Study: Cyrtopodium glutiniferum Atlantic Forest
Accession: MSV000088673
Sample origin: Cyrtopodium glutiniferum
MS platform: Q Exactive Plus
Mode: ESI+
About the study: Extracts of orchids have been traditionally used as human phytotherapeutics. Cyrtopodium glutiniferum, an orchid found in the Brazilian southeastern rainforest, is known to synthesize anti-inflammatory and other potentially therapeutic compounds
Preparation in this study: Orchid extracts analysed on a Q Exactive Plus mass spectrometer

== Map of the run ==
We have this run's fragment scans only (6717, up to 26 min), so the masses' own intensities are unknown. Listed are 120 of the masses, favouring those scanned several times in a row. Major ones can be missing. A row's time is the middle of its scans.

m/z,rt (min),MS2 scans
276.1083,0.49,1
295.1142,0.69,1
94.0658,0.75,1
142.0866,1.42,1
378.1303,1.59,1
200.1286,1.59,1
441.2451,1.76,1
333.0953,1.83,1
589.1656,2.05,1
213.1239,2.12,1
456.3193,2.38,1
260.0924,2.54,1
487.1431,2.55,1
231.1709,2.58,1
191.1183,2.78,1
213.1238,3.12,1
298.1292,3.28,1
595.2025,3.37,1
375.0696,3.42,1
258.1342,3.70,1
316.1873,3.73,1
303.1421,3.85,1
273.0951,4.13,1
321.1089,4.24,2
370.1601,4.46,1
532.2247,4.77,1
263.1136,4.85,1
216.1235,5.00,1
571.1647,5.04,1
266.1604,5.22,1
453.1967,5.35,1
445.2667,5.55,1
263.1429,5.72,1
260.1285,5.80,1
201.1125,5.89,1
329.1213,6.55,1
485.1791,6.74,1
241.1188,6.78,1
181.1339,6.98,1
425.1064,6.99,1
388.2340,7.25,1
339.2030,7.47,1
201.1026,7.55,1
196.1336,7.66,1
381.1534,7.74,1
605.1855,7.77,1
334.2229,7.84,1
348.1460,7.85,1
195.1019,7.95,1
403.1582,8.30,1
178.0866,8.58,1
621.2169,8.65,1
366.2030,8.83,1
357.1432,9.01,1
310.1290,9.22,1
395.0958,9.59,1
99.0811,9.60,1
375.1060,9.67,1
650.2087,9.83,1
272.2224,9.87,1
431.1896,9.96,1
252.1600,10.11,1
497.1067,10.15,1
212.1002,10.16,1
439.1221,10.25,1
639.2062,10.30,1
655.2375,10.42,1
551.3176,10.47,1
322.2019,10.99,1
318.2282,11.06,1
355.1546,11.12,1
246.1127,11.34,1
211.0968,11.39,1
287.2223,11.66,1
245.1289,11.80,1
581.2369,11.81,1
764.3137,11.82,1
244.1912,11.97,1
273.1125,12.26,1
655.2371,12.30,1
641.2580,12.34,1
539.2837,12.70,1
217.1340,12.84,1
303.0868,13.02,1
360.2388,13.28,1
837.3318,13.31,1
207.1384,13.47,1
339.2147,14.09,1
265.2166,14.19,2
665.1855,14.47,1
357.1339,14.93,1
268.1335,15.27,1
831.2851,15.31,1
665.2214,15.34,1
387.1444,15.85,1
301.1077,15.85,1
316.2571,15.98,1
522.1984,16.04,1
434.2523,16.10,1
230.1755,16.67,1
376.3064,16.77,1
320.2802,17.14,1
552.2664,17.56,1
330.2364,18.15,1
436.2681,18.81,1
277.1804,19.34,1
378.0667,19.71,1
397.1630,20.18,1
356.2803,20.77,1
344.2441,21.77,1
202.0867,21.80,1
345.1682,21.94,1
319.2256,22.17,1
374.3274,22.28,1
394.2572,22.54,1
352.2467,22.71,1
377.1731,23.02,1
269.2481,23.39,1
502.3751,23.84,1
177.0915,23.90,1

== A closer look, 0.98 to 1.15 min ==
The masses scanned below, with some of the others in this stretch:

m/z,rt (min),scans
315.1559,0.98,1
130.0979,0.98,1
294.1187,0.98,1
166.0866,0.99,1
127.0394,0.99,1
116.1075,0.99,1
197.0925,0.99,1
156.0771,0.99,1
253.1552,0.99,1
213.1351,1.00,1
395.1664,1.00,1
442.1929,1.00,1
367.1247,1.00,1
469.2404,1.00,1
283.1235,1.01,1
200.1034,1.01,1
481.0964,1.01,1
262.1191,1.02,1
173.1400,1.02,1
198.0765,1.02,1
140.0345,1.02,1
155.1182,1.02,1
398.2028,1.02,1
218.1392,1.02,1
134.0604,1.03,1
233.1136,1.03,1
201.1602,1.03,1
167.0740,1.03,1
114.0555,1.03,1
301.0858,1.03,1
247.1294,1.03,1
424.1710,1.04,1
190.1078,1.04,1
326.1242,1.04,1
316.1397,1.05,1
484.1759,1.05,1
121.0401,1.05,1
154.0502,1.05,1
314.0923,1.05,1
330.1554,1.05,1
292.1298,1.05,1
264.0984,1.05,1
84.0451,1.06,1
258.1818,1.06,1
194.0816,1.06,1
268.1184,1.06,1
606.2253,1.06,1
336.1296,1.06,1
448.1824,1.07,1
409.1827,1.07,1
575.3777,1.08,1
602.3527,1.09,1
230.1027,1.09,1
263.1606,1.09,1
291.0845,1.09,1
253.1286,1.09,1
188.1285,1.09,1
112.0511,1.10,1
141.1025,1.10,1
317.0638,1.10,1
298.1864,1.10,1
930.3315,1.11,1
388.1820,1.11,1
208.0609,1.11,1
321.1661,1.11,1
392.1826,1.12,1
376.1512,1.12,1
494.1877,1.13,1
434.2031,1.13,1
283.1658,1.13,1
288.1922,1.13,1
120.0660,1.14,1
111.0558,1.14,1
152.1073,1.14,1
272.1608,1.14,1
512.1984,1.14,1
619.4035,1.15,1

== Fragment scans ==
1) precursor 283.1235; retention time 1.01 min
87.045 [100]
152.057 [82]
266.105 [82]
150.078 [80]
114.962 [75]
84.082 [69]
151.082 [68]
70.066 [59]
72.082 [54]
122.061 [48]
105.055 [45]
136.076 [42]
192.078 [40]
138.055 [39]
Mass differences fit C5H8O4 to 151.082. Small ions: 138.055 C7H8NO2+, 136.076 C8H10NO+, 122.061 C7H8NO+, 105.055 C4H9O3+, 87.045 C4H7O2+, 84.082 C5H10N+, 72.082 C4H10N+, 70.066 C4H8N+. Possible markers: 136.076 (tyrosine immonium), 84.082 (lysine or pipecolate immonium), 70.066 (proline immonium). No formula scored well. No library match.

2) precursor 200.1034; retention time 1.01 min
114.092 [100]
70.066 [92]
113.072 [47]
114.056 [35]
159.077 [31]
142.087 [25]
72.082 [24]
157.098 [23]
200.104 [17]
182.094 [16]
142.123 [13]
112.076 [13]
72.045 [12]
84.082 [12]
Ion formula C8H14N3O3+; adduct and structure open.
Fragment ions:
- 70.066: C4H8N+
- 72.045: C3H6NO+
- 72.082: C4H10N+
- 84.082: C5H10N+
- 112.076: C6H10NO+ (loss of C2H4N2O2)
- 113.072: C5H9N2O+ (loss of C3H5NO2)
- 114.056: C5H8NO2+ (loss of C3H6N2O)
- 114.092: C6H12NO+ (loss of C2H2N2O2)
- 142.087: C7H12NO2+ (loss of CH2N2O)
- 157.098: C7H13N2O2+ (loss of HNCO)
- 159.077: C6H11N2O3+ (loss of C2H3N)
- 182.094: C8H12N3O2+ (loss of H2O)
- 200.104: C8H14N3O3+ (precursor)

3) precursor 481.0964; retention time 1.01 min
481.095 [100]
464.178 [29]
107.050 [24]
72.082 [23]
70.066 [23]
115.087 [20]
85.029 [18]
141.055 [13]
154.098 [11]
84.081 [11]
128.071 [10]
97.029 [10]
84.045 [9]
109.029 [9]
Small ions: 154.098 C7H12N3O+, 128.071 C6H10NO2+, 115.087 C5H11N2O+, 109.029 C6H5O2+, 107.050 C7H7O+, 97.029 C5H5O2+, 85.029 C4H5O2+, 84.081 C5H10N+, 84.045 C4H6NO+, 70.066 C4H8N+. Possible markers: 84.081 (lysine or pipecolate immonium), 84.045 (glutamate or glutamine fragment), 70.066 (proline immonium). No formula scored well. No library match.

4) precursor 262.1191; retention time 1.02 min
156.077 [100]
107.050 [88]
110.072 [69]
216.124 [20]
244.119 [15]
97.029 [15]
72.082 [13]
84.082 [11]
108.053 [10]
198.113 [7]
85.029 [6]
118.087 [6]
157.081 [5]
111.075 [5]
[M+H]+ of C13H15N3O3; best candidate, uncertain: O=C(O)C(Cc1cnc[nH]1)NCc1ccc(O)cc1. Class: Carboxylic acids and derivatives.
Fragment ions:
- 72.082: C4H10N+
- 84.082: C5H10N+
- 85.029: C4H5O2+
- 97.029: C5H5O2+
- 107.050: C7H7O+
- 110.072: C5H8N3+
- 118.087: C5H12NO2+
- 156.077: C6H10N3O2+
Candidates for C13H15N3O3 [M+H]+, with the chance of each:
- 57% O=C(O)C(Cc1cnc[nH]1)NCc1ccc(O)cc1
- 9% O=C(O)C(Cc1cnc[nH]1)NCc1ccccc1O
- 34% something else

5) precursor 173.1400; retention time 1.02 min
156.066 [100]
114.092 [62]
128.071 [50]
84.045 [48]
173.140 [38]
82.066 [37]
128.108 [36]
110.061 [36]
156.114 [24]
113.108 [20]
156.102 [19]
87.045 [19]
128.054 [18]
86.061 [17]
Best ion formula, uncertain: C7H17N4O+.

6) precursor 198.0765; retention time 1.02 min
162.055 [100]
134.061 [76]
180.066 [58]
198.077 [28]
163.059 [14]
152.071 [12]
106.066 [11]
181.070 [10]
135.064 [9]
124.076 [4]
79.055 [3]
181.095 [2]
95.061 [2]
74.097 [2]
Likely formula C9H11NO4 ([M+H]+, ion C9H12NO4+).
Fragment ions:
- 106.066: C7H8N+ (loss of C2H4O4)
- 124.076: C7H10NO+ (loss of C2H2O3)
- 134.061: C8H8NO+ (loss of CH2O2 + H2O)
- 152.071: C8H10NO2+ (loss of CH2O2)
- 162.055: C9H8NO2+ (loss of 2 H2O)
- 180.066: C9H10NO3+ (loss of H2O)
- 198.077: C9H12NO4+ (precursor)

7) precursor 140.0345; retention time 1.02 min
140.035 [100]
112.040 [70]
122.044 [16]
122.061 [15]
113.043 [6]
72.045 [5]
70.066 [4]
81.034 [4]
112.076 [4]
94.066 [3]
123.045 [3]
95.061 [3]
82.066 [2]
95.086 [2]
Likely formula C6H5NO3 ([M+H]+, ion C6H6NO3+).
Fragment ions:
- 81.034: C5H5O+ (loss of CHNO2)
- 112.040: C5H6NO2+ (loss of CO)
- 140.035: C6H6NO3+ (precursor)

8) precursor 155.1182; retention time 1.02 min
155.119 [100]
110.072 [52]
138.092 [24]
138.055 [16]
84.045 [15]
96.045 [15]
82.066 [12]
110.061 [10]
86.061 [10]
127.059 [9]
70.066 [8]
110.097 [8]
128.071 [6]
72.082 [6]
Ion formula C8H15N2O+; adduct and structure open.
Fragment ions:
- 70.066: C4H8N+ (loss of C4H7NO)
- 72.082: C4H10N+ (loss of C4H5NO)
- 82.066: C5H8N+ (loss of C3H7NO)
- 84.045: C4H6NO+ (loss of C4H9N)
- 86.061: C4H8NO+ (loss of C4H7N)
- 96.045: C5H6NO+ (loss of C3H9N)
- 110.061: C6H8NO+ (loss of C2H7N)
- 110.097: C7H12N+ (loss of CH3NO)
- 138.092: C8H12NO+ (loss of NH3)
- 155.119: C8H15N2O+ (precursor)

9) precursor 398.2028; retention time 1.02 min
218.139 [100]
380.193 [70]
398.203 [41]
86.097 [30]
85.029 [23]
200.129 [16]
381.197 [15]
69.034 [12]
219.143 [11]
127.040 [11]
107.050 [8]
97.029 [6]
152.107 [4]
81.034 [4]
Likely formula C16H31NO10 ([M+H]+, ion C16H32NO10+).
Fragment ions:
- 69.034: C4H5O+
- 85.029: C4H5O2+
- 86.097: C5H12N+
- 97.029: C5H5O2+
- 107.050: C7H7O+
- 127.040: C6H7O3+
- 200.129: C10H18NO3+
- 218.139: C10H20NO4+
- 380.193: C16H30NO9+ (loss of H2O)
- 398.203: C16H32NO10+ (precursor)

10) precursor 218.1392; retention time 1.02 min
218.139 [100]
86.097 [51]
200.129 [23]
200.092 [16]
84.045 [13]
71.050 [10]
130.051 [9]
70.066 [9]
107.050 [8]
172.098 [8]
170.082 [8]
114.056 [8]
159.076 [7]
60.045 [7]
Ion formula C10H20NO4+; adduct and structure open.
Fragment ions:
- 60.045: C2H6NO+
- 70.066: C4H8N+
- 71.050: C4H7O+
- 84.045: C4H6NO+
- 86.097: C5H12N+
- 107.050: C7H7O+
- 114.056: C5H8NO2+
- 130.051: C5H8NO3+ (loss of C5H12O)
- 170.082: C8H12NO3+
- 172.098: C8H14NO3+ (loss of C2H6O)
- 200.129: C10H18NO3+ (loss of H2O)
- 218.139: C10H20NO4+ (precursor)

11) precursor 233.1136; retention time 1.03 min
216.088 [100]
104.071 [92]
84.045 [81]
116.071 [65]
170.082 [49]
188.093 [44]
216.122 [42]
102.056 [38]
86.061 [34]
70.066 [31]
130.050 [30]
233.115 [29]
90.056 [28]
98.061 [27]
Likely formula C9H16N2O5 ([M+H]+, ion C9H17N2O5+).
Fragment ions:
- 70.066: C4H8N+
- 84.045: C4H6NO+
- 86.061: C4H8NO+
- 90.056: C3H8NO2+
- 98.061: C5H8NO+
- 102.056: C4H8NO2+
- 104.071: C4H10NO2+
- 116.071: C5H10NO2+
- 130.050: C5H8NO3+
- 170.082: C8H12NO3+ (loss of CH5NO2)
- 188.093: C8H14NO4+ (loss of CH3NO)
- 216.088: C9H14NO5+ (loss of NH3)
- 233.115: C9H17N2O5+ (precursor)

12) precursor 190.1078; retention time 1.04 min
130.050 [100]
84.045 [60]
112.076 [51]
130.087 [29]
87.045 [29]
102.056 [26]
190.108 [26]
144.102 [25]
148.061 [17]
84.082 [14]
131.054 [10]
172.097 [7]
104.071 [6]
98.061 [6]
Ion formula C8H16NO4+; adduct and structure open. Class: Carboxylic acids and derivatives.
Fragment ions:
- 84.045: C4H6NO+
- 84.082: C5H10N+
- 87.045: C4H7O2+
- 98.061: C5H8NO+ (loss of C3H8O3)
- 102.056: C4H8NO2+ (loss of C4H8O2)
- 104.071: C4H10NO2+ (loss of C4H6O2)
- 112.076: C6H10NO+ (loss of C2H6O3)
- 130.050: C5H8NO3+ (loss of C3H8O)
- 130.087: C6H12NO2+ (loss of C2H4O2)
- 144.102: C7H14NO2+ (loss of CH2O2)
- 148.061: C5H10NO4+ (loss of C3H6)
- 172.097: C8H14NO3+ (loss of H2O)
- 190.108: C8H16NO4+ (precursor)

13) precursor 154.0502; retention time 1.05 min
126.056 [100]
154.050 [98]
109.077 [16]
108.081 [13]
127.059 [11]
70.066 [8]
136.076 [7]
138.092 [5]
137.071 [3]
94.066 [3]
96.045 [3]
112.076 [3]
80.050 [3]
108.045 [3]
Ion formula C7H8NO3+; adduct and structure open.
Fragment ions:
- 70.066: C4H8N+ (loss of C3O3)
- 126.056: C6H8NO2+ (loss of CO)
- 154.050: C7H8NO3+ (precursor)

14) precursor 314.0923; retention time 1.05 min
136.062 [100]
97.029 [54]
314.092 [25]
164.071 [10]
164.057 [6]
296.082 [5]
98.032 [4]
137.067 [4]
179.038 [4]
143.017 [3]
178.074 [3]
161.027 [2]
[M+H]+ of C11H15N5O4S. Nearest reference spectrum 5'-Deoxy-5'-(methylsulfinyl)adenosine, CS(=O)CC1OC(n2cnc3c(N)ncnc32)C(O)C1O; the fit is partial, so an isomer is as likely. Compound class: Nucleosides, nucleotides, and analogues > 5'-deoxyribonucleosides.
Fragment ions:
- 97.029: C5H5O2+
- 136.062: C5H6N5+
- 143.017: C6H7O2S+
- 164.057: C6H6N5O+
- 178.074: C7H8N5O+
- 314.092: C11H16N5O4S+ (precursor)

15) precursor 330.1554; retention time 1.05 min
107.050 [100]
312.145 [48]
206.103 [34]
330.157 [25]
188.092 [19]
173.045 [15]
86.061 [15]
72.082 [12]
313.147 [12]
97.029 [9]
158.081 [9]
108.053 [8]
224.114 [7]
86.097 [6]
Likely formula C15H23NO7 ([M+H]+, ion C15H24NO7+).
Fragment ions:
- 72.082: C4H10N+
- 86.061: C4H8NO+
- 86.097: C5H12N+
- 97.029: C5H5O2+
- 107.050: C7H7O+
- 158.081: C7H12NO3+
- 173.045: C7H9O5+
- 188.092: C8H14NO4+
- 206.103: C8H16NO5+
- 224.114: C8H18NO6+
- 330.157: C15H24NO7+ (precursor)

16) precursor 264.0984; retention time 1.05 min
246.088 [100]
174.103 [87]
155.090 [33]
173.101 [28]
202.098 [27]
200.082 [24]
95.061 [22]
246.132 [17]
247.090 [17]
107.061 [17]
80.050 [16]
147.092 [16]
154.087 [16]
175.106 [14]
Likely formula C12H13N3O4 ([M+H]+, ion C12H14N3O4+).
Fragment ions:
- 80.050: C5H6N+
- 95.061: C5H7N2+
- 107.061: C6H7N2+
- 147.092: C9H11N2+
- 154.087: C8H12NO2+
- 174.103: C10H12N3+ (loss of C2H2O4)
- 200.082: C11H10N3O+ (loss of CH2O2 + H2O)
- 202.098: C11H12N3O+ (loss of CH2O3)
- 246.088: C12H12N3O3+ (loss of H2O)
Candidates for C12H13N3O4 [M+H]+, with the chance of each:
- 15% O=Cc1ccc(CO)n1C(Cc1cnc[nH]1)C(=O)O (in silico)
- 85% something else

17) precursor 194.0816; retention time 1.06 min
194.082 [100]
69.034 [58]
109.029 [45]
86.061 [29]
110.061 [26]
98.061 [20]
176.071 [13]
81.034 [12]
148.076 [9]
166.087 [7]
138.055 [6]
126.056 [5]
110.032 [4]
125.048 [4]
Ion formula C10H12NO3+; adduct and structure open. May be an in-source fragment.
Fragment ions:
- 69.034: C4H5O+
- 81.034: C5H5O+
- 86.061: C4H8NO+
- 98.061: C5H8NO+ (loss of C5H4O2)
- 109.029: C6H5O2+ (loss of C4H7NO)
- 110.061: C6H8NO+ (loss of C4H4O2)
- 126.056: C6H8NO2+ (loss of C4H4O)
- 138.055: C7H8NO2+ (loss of C3H4O)
- 148.076: C9H10NO+ (loss of CH2O2)
- 166.087: C9H12NO2+ (loss of CO)
- 176.071: C10H10NO2+ (loss of H2O)
- 194.082: C10H12NO3+ (precursor)

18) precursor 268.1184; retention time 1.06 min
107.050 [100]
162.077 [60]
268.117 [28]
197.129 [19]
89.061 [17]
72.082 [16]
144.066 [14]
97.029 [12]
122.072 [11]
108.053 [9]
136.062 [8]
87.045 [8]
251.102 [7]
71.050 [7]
Best ion formula, uncertain: C13H18NO5+.
Fragment ions:
- 71.050: C4H7O+
- 72.082: C4H10N+
- 87.045: C4H7O2+
- 89.061: C4H9O2+
- 97.029: C5H5O2+
- 107.050: C7H7O+
- 136.062: C4H10NO4+
- 144.066: C6H10NO3+
- 162.077: C6H12NO4+
- 268.117: C13H18NO5+ (precursor)

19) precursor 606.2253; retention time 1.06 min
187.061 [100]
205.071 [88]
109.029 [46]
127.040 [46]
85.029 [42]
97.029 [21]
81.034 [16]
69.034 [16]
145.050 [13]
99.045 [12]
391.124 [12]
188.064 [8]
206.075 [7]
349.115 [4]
Likely formula C22H36O18 ([M+NH4]+, ion C22H40NO18+). Class: Organooxygen compounds.
Fragment ions:
- 69.034: C4H5O+
- 81.034: C5H5O+
- 85.029: C4H5O2+
- 97.029: C5H5O2+
- 99.045: C5H7O2+
- 109.029: C6H5O2+
- 127.040: C6H7O3+
- 145.050: C6H9O4+
- 187.061: C8H11O5+
- 205.071: C8H13O6+
- 349.115: C14H21O10+

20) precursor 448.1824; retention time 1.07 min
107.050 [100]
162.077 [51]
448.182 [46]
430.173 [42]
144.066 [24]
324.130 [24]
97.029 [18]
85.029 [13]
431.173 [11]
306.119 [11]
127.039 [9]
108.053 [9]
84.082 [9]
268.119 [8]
Likely formula C19H29NO11 ([M+H]+, ion C19H30NO11+).
Fragment ions:
- 84.082: C5H10N+
- 85.029: C4H5O2+
- 97.029: C5H5O2+
- 107.050: C7H7O+
- 127.039: C6H7O3+
- 144.066: C6H10NO3+
- 162.077: C6H12NO4+
- 268.119: C13H18NO5+
- 324.130: C12H22NO9+
- 430.173: C19H28NO10+ (loss of H2O)
- 448.182: C19H30NO11+ (precursor)

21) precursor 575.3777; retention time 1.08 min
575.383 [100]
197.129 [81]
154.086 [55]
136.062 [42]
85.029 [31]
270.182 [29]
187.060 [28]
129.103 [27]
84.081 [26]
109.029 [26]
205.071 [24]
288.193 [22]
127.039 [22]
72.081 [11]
Ion formula C26H51N6O8+; adduct and structure open. Another ion of the same compound would help confirm this.
Fragment ions:
- 72.081: C4H10N+
- 84.081: C5H10N+
- 85.029: C4H5O2+
- 109.029: C6H5O2+
- 127.039: C6H7O3+
- 129.103: C6H13N2O+
- 136.062: C5H6N5+
- 154.086: C8H12NO2+
- 187.060: C8H11O5+
- 197.129: C10H17N2O2+
- 205.071: C8H13O6+
- 270.182: C11H22N6O2+•
- 288.193: C13H26N3O4+
- 575.383: C26H51N6O8+ (precursor)

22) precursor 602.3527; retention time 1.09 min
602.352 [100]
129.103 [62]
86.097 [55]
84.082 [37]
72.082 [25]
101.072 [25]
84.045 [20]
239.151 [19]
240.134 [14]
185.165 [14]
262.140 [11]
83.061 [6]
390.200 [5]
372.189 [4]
Likely formula C26H47N7O9 ([M+H]+, ion C26H48N7O9+). Class: Carboxylic acids and derivatives.
Fragment ions:
- 72.082: C4H10N+
- 83.061: C4H7N2+
- 84.045: C4H6NO+
- 84.082: C5H10N+
- 86.097: C5H12N+
- 101.072: C4H9N2O+
- 129.103: C6H13N2O+
- 185.165: C10H21N2O+
- 240.134: C9H16N6O2+•
- 262.140: C10H20N3O5+
- 372.189: C15H26N5O6+
- 390.200: C15H28N5O7+
- 602.352: C26H48N7O9+ (precursor)
Candidates for C26H47N7O9 [M+H]+, with the chance of each:
- 12% CCC(C)C(N)C(=O)NC(C(=O)NC(CCC(N)=O)C(=O)NC(CCCCN)C(=O)NC(CC(=O)O)C(=O)O)C(C)C (in silico)
- 88% something else

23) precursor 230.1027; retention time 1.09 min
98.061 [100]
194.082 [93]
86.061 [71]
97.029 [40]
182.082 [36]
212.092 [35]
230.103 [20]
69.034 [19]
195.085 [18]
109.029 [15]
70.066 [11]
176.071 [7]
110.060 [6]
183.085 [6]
Ion formula C10H16NO5+; adduct and structure open.
Fragment ions:
- 69.034: C4H5O+
- 70.066: C4H8N+
- 86.061: C4H8NO+
- 97.029: C5H5O2+
- 98.061: C5H8NO+
- 109.029: C6H5O2+
- 110.060: C6H8NO+
- 176.071: C10H10NO2+ (loss of 3 H2O)
- 182.082: C9H12NO3+ (loss of CH4O2)
- 194.082: C10H12NO3+ (loss of 2 H2O)
- 212.092: C10H14NO4+ (loss of H2O)
- 230.103: C10H16NO5+ (precursor)

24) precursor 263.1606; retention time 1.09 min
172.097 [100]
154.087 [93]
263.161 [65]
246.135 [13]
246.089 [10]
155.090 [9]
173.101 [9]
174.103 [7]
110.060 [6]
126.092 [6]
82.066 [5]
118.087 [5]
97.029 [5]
Likely formula C11H22N2O5 ([M+H]+, ion C11H23N2O5+).
Fragment ions:
- 82.066: C5H8N+
- 97.029: C5H5O2+
- 110.060: C6H8NO+
- 118.087: C5H12NO2+
- 126.092: C7H12NO+
- 154.087: C8H12NO2+
- 172.097: C8H14NO3+ (loss of C3H9NO2)
- 246.135: C11H20NO5+ (loss of NH3)
- 263.161: C11H23N2O5+ (precursor)

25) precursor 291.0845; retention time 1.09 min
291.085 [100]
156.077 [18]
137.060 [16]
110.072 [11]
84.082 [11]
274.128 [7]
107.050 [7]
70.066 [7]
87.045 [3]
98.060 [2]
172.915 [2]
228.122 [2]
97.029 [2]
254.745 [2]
Small ions: 156.077 C6H10N3O2+, 110.072 C5H8N3+, 107.050 C7H7O+, 98.060 C5H8NO+, 97.029 C5H5O2+, 87.045 C4H7O2+, 84.082 C5H10N+, 70.066 C4H8N+. Possible markers: 110.072 (histidine immonium), 84.082 (lysine or pipecolate immonium), 70.066 (proline immonium). Formula candidates: C11H11N6O4+ 0.13. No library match.

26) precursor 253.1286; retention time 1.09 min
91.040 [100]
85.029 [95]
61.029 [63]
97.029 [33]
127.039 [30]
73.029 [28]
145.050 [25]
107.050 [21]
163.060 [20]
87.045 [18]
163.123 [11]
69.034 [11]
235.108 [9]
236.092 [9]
Small ions: 91.040 C3H7O3+, 87.045 C4H7O2+, 73.029 C3H5O2+. No formula scored well. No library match.

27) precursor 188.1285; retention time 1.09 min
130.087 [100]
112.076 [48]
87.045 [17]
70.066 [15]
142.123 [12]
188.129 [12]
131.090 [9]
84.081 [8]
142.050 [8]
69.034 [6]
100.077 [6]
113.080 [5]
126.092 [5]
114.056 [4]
Likely formula C9H17NO3 ([M+H]+, ion C9H18NO3+). Class: Carboxylic acids and derivatives.
Fragment ions:
- 69.034: C4H5O+
- 70.066: C4H8N+
- 84.081: C5H10N+
- 87.045: C4H7O2+
- 100.077: C5H10NO+ (loss of C4H8O2)
- 112.076: C6H10NO+ (loss of C3H8O2)
- 114.056: C5H8NO2+ (loss of C4H10O)
- 126.092: C7H12NO+ (loss of C2H6O2)
- 130.087: C6H12NO2+ (loss of C3H6O)
- 142.123: C8H16NO+ (loss of CH2O2)
- 188.129: C9H18NO3+ (precursor)

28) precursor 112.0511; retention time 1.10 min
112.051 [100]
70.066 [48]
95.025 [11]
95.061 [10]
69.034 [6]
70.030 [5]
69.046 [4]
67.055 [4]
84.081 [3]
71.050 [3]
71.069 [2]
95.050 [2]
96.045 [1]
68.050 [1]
Likely formula C4H5N3O ([M+H]+, ion C4H6N3O+).

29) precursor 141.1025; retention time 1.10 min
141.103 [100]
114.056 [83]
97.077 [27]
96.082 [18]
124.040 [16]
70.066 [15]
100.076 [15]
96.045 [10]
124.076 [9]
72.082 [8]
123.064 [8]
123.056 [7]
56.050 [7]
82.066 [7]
Best ion formula, uncertain: C7H13N2O+.
Fragment ions:
- 56.050: C3H6N+ (loss of C4H7NO)
- 70.066: C4H8N+ (loss of C3H5NO)
- 72.082: C4H10N+ (loss of C3H3NO)
- 82.066: C5H8N+ (loss of C2H5NO)
- 96.045: C5H6NO+ (loss of C2H7N)
- 96.082: C6H10N+ (loss of CH3NO)
- 97.077: C5H9N2+ (loss of C2H4O)
- 100.076: C5H10NO+ (loss of C2H3N)
- 124.076: C7H10NO+ (loss of NH3)
- 141.103: C7H13N2O+ (precursor)

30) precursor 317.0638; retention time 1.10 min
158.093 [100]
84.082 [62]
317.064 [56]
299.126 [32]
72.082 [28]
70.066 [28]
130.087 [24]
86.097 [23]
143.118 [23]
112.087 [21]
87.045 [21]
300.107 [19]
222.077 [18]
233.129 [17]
Small ions: 158.093 C6H12N3O2+, 130.087 C6H12NO2+, 112.087 C5H10N3+, 87.045 C4H7O2+, 86.097 C5H12N+, 84.082 C5H10N+, 72.082 C4H10N+, 70.066 C4H8N+. Possible markers: 86.097 (leucine or isoleucine immonium), 84.082 (lysine or pipecolate immonium), 70.066 (proline immonium). No formula scored well. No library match.

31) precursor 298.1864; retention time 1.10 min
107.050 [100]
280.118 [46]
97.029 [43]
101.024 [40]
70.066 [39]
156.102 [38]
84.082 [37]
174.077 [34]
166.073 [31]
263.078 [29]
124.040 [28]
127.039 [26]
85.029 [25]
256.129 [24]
Small ions: 97.029 C5H5O2+, 85.029 C4H5O2+, 84.082 C5H10N+, 70.066 C4H8N+. Possible markers: 84.082 (lysine or pipecolate immonium), 70.066 (proline immonium). No formula scored well. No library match.

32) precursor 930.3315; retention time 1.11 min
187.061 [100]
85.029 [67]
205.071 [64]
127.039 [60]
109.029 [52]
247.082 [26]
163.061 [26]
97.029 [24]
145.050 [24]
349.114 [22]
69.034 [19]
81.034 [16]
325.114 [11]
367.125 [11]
Likely formula C34H56O28 ([M+NH4]+, ion C34H60NO28+).
Fragment ions:
- 69.034: C4H5O+
- 81.034: C5H5O+
- 85.029: C4H5O2+
- 97.029: C5H5O2+
- 109.029: C6H5O2+
- 127.039: C6H7O3+
- 145.050: C6H9O4+
- 163.061: C6H11O5+
- 187.061: C8H11O5+
- 205.071: C8H13O6+
- 247.082: C10H15O7+
- 325.114: C12H21O10+
- 367.125: C14H23O11+

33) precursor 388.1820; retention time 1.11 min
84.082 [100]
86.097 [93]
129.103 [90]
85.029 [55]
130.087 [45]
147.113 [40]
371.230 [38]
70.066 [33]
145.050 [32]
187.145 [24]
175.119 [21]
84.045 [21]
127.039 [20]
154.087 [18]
Small ions: 154.087 C8H12NO2+, 147.113 C6H15N2O2+, 130.087 C6H12NO2+, 129.103 C6H13N2O+, 127.039 C6H7O3+, 86.097 C5H12N+, 85.029 C4H5O2+, 84.082 C5H10N+, 84.045 C4H6NO+, 70.066 C4H8N+. Possible markers: 86.097 (leucine or isoleucine immonium), 84.082 (lysine or pipecolate immonium), 84.045 (glutamate or glutamine fragment). No formula scored well. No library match.

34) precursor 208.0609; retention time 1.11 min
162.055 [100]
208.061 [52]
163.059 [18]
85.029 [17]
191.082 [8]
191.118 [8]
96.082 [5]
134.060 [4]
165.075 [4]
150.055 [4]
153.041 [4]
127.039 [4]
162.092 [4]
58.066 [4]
Likely formula C10H9NO4 ([M+H]+, ion C10H10NO4+).
Fragment ions:
- 85.029: C4H5O2+
- 127.039: C6H7O3+ (loss of C4H3NO)
- 134.060: C8H8NO+ (loss of C2H2O3)
- 150.055: C8H8NO2+ (loss of C2H2O2)
- 162.055: C9H8NO2+ (loss of CH2O2)
- 208.061: C10H10NO4+ (precursor)
Candidates for C10H9NO4 [M+H]+, with the chance of each:
- 10% 6,8-dihydroxy-3,4-dihydroisoquinoline-3-carboxylic acid, O=C(O)C1Cc2cc(O)cc(O)c2C=N1
- 4% JS-1, O=C(O)C1Cc2cc(O)c(O)cc2C=N1
- 86% something else

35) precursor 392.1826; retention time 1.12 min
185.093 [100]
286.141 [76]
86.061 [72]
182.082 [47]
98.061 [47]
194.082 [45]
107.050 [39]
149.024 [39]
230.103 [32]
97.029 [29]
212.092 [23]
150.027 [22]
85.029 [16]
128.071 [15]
Best ion formula, uncertain: C19H26N3O6+. This spectrum alone may not be enough to confirm it.
Fragment ions:
- 85.029: C4H5O2+
- 86.061: C4H8NO+
- 97.029: C5H5O2+
- 98.061: C5H8NO+
- 107.050: C7H7O+
- 128.071: C6H10NO2+
- 149.024: C8H5O3+
- 182.082: C9H12NO3+
- 185.093: C8H13N2O3+
- 194.082: C10H12NO3+
- 212.092: C10H14NO4+
- 230.103: C10H16NO5+
- 286.141: C12H20N3O5+
Candidates for C19H25N3O6 [M+H]+, with the chance of each:
- 13% Phe-Glu-Pro, NC(Cc1ccccc1)C(=O)NC(CCC(=O)O)C(=O)N1CCCC1C(=O)O
- 87% something else

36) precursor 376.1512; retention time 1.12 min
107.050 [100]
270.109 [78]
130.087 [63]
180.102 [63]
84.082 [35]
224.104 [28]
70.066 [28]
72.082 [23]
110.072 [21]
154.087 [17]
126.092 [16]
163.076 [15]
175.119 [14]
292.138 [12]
Formula candidates: C18H22N3O6+ 0.59. Top candidate: [M+H]+ of C18H21N3O6. If C18H22N3O6+: peaks explained: 270.109 C11H16N3O5+, 224.104 C10H14N3O3+, 163.076 C10H11O2+, 154.087 C8H12NO2+, 130.087 C6H12NO2+, 126.092 C7H12NO+, 110.072 C5H8N3+, 107.050 C7H7O+, 84.082 C5H10N+, 72.082 C4H10N+, 70.066 C4H8N+. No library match.

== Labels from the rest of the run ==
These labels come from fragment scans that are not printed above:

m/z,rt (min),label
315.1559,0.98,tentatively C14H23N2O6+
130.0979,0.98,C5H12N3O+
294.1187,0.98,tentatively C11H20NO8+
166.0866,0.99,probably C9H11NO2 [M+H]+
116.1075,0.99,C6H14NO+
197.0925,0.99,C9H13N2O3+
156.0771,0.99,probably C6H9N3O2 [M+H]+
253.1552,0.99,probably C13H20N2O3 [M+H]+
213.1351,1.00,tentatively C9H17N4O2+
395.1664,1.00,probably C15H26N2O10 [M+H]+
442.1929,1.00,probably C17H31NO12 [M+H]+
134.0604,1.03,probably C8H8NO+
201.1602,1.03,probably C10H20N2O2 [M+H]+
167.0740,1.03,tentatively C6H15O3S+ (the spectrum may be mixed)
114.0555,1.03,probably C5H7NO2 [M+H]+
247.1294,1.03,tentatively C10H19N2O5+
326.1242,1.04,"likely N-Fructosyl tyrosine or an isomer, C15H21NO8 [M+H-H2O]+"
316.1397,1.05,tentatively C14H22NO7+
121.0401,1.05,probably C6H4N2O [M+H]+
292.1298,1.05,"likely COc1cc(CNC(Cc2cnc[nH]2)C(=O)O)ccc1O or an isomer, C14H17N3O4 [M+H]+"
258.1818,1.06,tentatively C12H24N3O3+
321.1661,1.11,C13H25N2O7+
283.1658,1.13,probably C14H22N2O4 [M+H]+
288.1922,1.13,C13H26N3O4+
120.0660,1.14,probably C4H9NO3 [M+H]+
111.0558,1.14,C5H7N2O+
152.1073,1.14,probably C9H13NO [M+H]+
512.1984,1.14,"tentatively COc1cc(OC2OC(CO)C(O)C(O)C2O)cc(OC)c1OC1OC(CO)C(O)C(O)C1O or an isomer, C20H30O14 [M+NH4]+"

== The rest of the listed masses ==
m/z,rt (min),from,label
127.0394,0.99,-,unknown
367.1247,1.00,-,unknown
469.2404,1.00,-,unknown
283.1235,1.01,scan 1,unknown
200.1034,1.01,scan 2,C8H14N3O3+
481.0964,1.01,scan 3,unknown
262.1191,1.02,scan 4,"tentatively O=C(O)C(Cc1cnc[nH]1)NCc1ccc(O)cc1, C13H15N3O3 [M+H]+"
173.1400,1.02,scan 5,tentatively C7H17N4O+
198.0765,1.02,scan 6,probably C9H11NO4 [M+H]+
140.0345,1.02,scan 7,probably C6H5NO3 [M+H]+
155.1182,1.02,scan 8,C8H15N2O+
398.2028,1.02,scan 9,probably C16H31NO10 [M+H]+
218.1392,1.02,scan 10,C10H20NO4+
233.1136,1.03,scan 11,probably C9H16N2O5 [M+H]+
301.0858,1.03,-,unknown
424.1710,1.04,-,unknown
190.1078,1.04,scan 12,C8H16NO4+
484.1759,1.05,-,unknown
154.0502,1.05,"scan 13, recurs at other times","C7H8NO3+ (perhaps background, or a peak's tail)"
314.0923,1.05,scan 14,"tentatively 5'-Deoxy-5'-(methylsulfinyl)adenosine or an isomer, C11H15N5O4S [M+H]+"
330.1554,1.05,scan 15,probably C15H23NO7 [M+H]+
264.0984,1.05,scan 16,probably C12H13N3O4 [M+H]+
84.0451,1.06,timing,probably [M+H-2H2O]+ of the molecule that gives 120.0660 (C4H9NO3)
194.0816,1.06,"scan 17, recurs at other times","C10H12NO3+ (perhaps background, or a peak's tail)"
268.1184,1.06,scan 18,tentatively C13H18NO5+
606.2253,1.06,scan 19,probably C22H36O18 [M+NH4]+
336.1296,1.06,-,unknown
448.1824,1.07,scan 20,probably C19H29NO11 [M+H]+
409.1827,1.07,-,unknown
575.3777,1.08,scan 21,probably C26H51N6O8+
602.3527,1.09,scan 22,probably C26H47N7O9 [M+H]+
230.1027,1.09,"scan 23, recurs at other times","C10H16NO5+ (perhaps background, or a peak's tail)"
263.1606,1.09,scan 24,probably C11H22N2O5 [M+H]+
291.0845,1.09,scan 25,unknown
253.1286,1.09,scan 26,unknown
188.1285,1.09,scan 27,probably C9H17NO3 [M+H]+
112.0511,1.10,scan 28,probably C4H5N3O [M+H]+
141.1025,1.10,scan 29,tentatively C7H13N2O+
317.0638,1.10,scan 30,unknown
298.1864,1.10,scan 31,unknown
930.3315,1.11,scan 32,probably C34H56O28 [M+NH4]+
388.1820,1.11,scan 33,unknown
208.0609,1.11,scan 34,probably C10H9NO4 [M+H]+
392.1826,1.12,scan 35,tentatively C19H26N3O6+
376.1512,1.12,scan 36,unknown
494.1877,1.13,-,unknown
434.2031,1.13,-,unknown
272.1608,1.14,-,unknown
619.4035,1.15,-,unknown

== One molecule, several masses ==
- At 1.14 min, 2 masses probably come from one molecule, C4H9NO3: 120.0660 [M+H]+ and 84.0451 [M+H-2H2O]+.